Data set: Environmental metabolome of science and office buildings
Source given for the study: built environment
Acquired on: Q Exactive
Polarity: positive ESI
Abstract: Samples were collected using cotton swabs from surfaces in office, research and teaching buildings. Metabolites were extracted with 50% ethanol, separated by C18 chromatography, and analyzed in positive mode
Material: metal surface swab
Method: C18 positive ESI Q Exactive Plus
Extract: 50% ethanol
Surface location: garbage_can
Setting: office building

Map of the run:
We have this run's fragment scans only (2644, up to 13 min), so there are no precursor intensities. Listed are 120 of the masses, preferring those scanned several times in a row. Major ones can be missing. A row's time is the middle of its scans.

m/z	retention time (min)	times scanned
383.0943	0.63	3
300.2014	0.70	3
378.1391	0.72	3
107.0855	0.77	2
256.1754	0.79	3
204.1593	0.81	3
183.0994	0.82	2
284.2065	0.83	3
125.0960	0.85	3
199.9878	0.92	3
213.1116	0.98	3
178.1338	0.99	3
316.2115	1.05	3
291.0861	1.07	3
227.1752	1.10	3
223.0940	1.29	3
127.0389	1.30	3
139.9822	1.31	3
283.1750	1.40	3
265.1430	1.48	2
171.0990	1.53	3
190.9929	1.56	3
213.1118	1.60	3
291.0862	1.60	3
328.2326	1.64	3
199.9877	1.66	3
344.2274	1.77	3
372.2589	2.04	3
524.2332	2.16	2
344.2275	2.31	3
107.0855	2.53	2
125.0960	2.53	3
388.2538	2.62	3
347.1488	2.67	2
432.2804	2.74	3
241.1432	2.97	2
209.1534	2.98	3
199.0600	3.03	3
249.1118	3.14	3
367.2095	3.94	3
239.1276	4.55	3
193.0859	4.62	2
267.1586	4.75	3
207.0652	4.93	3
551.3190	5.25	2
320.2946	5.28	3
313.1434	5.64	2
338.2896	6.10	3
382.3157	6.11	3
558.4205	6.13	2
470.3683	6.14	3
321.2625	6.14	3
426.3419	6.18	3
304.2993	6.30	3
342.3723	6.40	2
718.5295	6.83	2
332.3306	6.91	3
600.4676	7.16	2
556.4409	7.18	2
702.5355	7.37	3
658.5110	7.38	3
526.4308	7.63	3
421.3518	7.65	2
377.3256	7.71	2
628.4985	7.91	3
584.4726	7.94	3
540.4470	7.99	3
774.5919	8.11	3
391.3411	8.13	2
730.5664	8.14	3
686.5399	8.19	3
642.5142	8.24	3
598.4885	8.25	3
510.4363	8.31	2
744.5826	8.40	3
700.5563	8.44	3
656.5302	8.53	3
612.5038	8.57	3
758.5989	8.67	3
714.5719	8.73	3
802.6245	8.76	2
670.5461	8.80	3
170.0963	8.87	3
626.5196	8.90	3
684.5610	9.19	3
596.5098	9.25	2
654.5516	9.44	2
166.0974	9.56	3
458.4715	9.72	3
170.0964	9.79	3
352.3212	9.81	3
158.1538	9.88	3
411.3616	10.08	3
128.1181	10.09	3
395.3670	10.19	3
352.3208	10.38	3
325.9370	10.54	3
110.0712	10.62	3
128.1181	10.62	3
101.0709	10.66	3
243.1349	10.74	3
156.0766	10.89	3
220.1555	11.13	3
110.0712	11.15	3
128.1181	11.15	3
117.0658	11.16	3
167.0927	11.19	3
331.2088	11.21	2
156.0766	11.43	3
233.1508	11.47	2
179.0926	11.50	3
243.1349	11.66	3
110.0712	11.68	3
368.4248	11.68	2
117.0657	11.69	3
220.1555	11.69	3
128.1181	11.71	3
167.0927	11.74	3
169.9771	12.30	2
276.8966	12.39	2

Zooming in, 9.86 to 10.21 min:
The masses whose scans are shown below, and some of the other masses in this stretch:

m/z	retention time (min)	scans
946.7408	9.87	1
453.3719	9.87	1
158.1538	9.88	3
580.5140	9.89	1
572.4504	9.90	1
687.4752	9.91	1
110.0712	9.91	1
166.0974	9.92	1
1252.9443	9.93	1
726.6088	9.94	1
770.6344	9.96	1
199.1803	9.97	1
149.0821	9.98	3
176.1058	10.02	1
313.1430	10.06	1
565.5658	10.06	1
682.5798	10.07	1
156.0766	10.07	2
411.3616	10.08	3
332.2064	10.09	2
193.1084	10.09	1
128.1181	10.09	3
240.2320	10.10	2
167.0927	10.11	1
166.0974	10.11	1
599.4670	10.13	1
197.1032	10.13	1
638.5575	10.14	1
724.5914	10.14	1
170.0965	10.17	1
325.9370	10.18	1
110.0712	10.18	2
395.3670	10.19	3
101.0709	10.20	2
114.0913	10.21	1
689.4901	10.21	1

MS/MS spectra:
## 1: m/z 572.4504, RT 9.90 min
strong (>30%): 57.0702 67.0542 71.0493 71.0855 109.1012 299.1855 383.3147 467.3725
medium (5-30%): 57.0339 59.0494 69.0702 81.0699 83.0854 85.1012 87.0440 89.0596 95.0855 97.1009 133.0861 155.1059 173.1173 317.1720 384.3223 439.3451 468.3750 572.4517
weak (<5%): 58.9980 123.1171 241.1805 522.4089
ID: Fragments: 467.3725 C28H51O5+, 383.3147 C23H43O4+, 299.1855 C16H27O5+, 109.1012 C8H13+, 71.0855 C5H11+, 57.0702 C4H9+. Tentative composition C32H62NO7+.

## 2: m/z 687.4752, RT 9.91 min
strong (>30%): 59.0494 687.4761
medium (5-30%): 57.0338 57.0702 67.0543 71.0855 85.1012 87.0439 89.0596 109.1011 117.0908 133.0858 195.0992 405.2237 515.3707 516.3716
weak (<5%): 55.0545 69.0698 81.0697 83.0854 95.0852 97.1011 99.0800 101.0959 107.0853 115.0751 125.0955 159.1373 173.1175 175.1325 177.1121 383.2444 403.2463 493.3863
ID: Small ions: 109.1011 C8H13+, 89.0596 C4H9O2+, 71.0855 C5H11+, 59.0494 C3H7O+, 57.0702 C4H9+. Commonly read as 89.0596 (polyethylene glycol unit), though other structures fit.

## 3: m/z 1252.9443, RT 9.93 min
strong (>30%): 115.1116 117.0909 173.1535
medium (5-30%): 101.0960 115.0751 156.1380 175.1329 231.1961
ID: Small ions: 173.1535 C10H21O2+, 117.0909 C6H13O2+, 115.1116 C7H15O+, 115.0751 C6H11O2+, 101.0960 C6H13O+.

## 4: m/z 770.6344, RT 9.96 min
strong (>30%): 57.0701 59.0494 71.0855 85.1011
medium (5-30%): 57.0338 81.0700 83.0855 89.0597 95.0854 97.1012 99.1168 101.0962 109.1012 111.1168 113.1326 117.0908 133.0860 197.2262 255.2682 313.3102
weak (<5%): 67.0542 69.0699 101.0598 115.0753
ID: Fragments: 85.1011 C6H13+, 71.0855 C5H11+, 57.0701 C4H9+. Ion C41H88NO11+, likely [M+NH4]+ of C41H84O11; structure open.
Chance of each structure for C41H84O11 [M+NH4]+: CCCCCCCCCCCCCCCOCC(C)OCC(C)OCC(C)OCC(C)OCC(C)OCC(C)OCCOCCOCCOCCO 8%; CCCCCCCCCCCCCCOCC(C)OCC(C)OCC(C)OCC(C)OCC(C)OCC(C)OCC(C)OCCOCCOCCO (in silico) 3%; not listed 89%

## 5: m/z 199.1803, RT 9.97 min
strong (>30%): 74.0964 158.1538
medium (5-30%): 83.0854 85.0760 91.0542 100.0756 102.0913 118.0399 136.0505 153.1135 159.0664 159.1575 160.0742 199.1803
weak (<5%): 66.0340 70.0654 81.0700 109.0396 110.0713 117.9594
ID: Composition C11H23N2O+; not identified further. A better scan would help confirm this.

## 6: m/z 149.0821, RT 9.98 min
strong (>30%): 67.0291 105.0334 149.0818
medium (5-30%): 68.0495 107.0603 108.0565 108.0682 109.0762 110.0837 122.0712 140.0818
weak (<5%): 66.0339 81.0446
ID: Neutral losses: HCN to 122.0712. Assigned ions: 122.0712 C6H8N3+, 107.0603 C6H7N2+, 67.0291 C3H3N2+. Ion C7H9N4+, likely [M+H]+ of C7H8N4; structure open.
Chance of each structure for C7H8N4 [M+H]+: (4,6-Dimethylpyrimidin-2-yl)cyanamide, Cc1cc(C)nc(NC#N)n1 9%; (2,6-dimethylpyrimidin-4-yl)cyanamide, Cc1cc(NC#N)nc(C)n1 9%; 5,7-dimethyl-[1,2,4]triazolo[1,5-a]pyrimidine, Cc1cc(C)n2ncnc2n1 6%; not listed 76%

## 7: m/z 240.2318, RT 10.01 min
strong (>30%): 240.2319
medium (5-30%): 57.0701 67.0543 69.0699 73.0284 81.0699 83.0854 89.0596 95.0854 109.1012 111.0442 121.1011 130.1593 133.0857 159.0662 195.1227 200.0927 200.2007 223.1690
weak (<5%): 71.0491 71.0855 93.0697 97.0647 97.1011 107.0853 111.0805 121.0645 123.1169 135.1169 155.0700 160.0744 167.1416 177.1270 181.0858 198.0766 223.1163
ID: Fragment formulas: 130.1593 C8H20N+, 95.0854 C7H11+. Tentative composition C15H30NO+.

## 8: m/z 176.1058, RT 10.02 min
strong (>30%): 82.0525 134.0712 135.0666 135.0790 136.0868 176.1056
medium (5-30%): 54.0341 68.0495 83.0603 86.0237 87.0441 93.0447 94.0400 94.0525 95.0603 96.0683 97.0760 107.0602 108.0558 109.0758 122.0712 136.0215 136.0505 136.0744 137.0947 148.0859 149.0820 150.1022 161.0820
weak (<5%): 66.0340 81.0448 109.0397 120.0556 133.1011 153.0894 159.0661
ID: Small ions: 149.0820 C7H9N4+, 136.0868 C7H10N3+, 135.0666 C6H7N4+, 134.0712 C7H8N3+, 122.0712 C6H8N3+.

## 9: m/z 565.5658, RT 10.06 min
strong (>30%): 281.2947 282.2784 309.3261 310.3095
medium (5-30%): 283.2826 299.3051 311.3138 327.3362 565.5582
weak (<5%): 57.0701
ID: Assigned ions: 310.3095 C20H40NO+, 282.2784 C18H36NO+. [M+H]+ of C36H72N2O2; probably N-[2-(hexadecanoylamino)ethyl]octadecanamide, CCCCCCCCCCCCCCCCCC(=O)NCCNC(=O)CCCCCCCCCCCCCCC or a near isomer.

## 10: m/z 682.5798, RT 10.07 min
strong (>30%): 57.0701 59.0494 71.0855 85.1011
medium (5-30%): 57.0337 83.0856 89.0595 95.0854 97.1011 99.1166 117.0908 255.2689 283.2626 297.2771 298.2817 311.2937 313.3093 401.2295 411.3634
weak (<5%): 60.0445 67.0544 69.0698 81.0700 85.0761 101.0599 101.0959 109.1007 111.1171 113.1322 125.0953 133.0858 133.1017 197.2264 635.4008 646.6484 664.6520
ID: Ion C37H80NO9+, likely [M+NH4]+ of C37H76O9; structure open. Class: Organooxygen compounds.
Chance of each structure for C37H76O9 [M+NH4]+: CCCCCCCCCCCCCOCC(C)OCC(C)OCC(C)OCC(C)OCC(C)OCC(C)OCC(C)OCC(C)O (in silico) 13%; CCCCCCCCCCCCCCCOCC(C)OCC(C)OCC(C)OCC(C)OCC(C)OCC(C)OCCOCCO 6%; not listed 81%

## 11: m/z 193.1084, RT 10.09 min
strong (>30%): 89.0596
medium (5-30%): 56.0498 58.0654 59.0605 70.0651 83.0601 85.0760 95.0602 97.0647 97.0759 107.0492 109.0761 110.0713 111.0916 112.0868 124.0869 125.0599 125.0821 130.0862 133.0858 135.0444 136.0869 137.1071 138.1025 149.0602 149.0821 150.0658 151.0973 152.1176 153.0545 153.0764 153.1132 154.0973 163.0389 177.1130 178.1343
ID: Neutral losses: C2H2O to 151.0973. Tentative composition C9H13N4O+. Another ion of the same compound would help confirm this.

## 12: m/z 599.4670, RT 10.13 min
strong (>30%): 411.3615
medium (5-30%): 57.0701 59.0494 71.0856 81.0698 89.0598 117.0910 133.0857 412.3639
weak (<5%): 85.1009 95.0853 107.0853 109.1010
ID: Peaks explained: 411.3615 C29H47O+, 59.0494 C3H7O+, 57.0701 C4H9+. Ion C38H63O5+, likely [M+H]+ of C38H62O5; structure open.
Chance of each structure for C38H62O5 [M+H]+: CCC(CCC(C)C1CCC2C3C(=O)C=C4CC(OC(=O)CCCCCCCC(=O)O)CCC4(C)C3CCC12C)C(C)C (in silico) 13%; CCCCCCCCCCCCC=CC12C(=O)OC3(C)OC4(C)OC(=O)C(=CC1CCCCCCCCCCCC)C4C32 6%; not listed 81%

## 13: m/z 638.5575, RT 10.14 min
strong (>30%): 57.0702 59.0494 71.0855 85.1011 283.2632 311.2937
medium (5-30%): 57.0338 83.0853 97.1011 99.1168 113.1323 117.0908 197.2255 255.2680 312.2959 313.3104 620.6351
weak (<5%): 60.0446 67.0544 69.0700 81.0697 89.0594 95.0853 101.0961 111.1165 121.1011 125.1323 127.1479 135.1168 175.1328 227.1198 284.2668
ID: Assigned ions: 311.2937 C20H39O2+, 283.2632 C18H35O2+, 85.1011 C6H13+, 71.0855 C5H11+, 59.0494 C3H7O+, 57.0702 C4H9+. Ion C35H76NO8+, likely [M+NH4]+ of C35H72O8; structure open. Class: Organooxygen compounds.
Chance of each structure for C35H72O8 [M+NH4]+: CCCCCCCCCCCCCCOCC(C)OCC(C)OCC(C)OCC(C)OCC(C)OCC(C)OCC(C)O (in silico) 16%; not listed 84%

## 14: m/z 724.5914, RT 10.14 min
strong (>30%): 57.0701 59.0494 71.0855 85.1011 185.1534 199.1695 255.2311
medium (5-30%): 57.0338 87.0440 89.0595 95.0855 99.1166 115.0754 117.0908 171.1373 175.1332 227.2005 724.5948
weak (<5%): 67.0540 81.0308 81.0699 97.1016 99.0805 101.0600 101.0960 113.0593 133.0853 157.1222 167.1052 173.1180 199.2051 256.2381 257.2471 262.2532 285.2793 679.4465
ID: Small ions: 85.1011 C6H13+, 71.0855 C5H11+, 59.0494 C3H7O+, 57.0701 C4H9+, 57.0338 C3H5O+. Tentative formulas, best first: C39H82NO10+ 0.14.

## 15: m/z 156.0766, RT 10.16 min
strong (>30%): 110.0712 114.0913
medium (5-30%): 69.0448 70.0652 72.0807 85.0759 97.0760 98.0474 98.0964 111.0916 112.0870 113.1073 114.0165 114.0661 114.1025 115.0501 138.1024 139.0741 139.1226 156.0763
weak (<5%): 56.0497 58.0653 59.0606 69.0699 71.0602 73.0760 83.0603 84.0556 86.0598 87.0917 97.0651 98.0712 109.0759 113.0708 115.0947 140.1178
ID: Neutral losses: CO2 to 112.0870, CH2O2 to 110.0712. Peaks explained: 110.0712 C5H8N3+, 97.0760 C5H9N2+, 69.0448 C3H5N2+. [M+H]+ of C6H9N3O2; best candidate, uncertain: histidine, NC(Cc1c[nH]cn1)C(=O)O.
Chance of each structure for C6H9N3O2 [M+H]+: histidine, NC(Cc1c[nH]cn1)C(=O)O 57%; not listed 43%

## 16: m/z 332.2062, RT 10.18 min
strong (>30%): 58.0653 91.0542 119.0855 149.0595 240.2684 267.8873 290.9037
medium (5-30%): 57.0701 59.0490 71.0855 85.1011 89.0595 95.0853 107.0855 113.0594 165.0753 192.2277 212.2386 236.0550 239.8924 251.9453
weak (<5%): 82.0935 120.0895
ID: Tentative composition C16H30NO6+. This spectrum alone may not be enough to confirm it.

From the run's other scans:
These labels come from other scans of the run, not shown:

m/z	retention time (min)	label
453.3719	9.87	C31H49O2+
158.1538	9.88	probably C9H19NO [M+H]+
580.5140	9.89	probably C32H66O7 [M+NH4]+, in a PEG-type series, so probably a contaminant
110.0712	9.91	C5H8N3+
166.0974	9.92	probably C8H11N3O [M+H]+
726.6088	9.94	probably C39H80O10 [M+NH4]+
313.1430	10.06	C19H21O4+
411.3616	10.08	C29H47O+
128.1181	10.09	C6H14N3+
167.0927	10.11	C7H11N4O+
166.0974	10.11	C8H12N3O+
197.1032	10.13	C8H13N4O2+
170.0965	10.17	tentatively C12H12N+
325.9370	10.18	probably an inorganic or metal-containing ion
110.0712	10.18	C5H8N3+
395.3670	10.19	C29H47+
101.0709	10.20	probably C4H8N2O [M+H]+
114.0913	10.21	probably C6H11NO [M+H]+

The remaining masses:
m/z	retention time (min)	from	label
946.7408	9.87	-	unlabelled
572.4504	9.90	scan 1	tentatively C32H62NO7+
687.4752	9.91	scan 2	unlabelled
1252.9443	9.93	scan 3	unlabelled
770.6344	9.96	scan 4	probably C41H84O11 [M+NH4]+
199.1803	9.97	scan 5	probably C11H23N2O+
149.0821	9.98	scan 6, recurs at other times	probably C7H8N4 [M+H]+ (perhaps background, or a peak's tail)
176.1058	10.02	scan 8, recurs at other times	unlabelled (perhaps background, or a peak's tail)
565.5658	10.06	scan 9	likely N-[2-(hexadecanoylamino)ethyl]octadecanamide or an isomer, C36H72N2O2 [M+H]+, usually a lab contaminant
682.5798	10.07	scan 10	probably C37H76O9 [M+NH4]+
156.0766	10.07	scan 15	tentatively histidine, C6H9N3O2 [M+H]+
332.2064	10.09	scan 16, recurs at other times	tentatively C16H30NO6+ (perhaps background, or a peak's tail)
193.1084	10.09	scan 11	tentatively C9H13N4O+
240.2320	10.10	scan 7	tentatively C15H30NO+
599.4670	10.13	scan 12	probably C38H62O5 [M+H]+
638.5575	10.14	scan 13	probably C35H72O8 [M+NH4]+
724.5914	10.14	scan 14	unlabelled
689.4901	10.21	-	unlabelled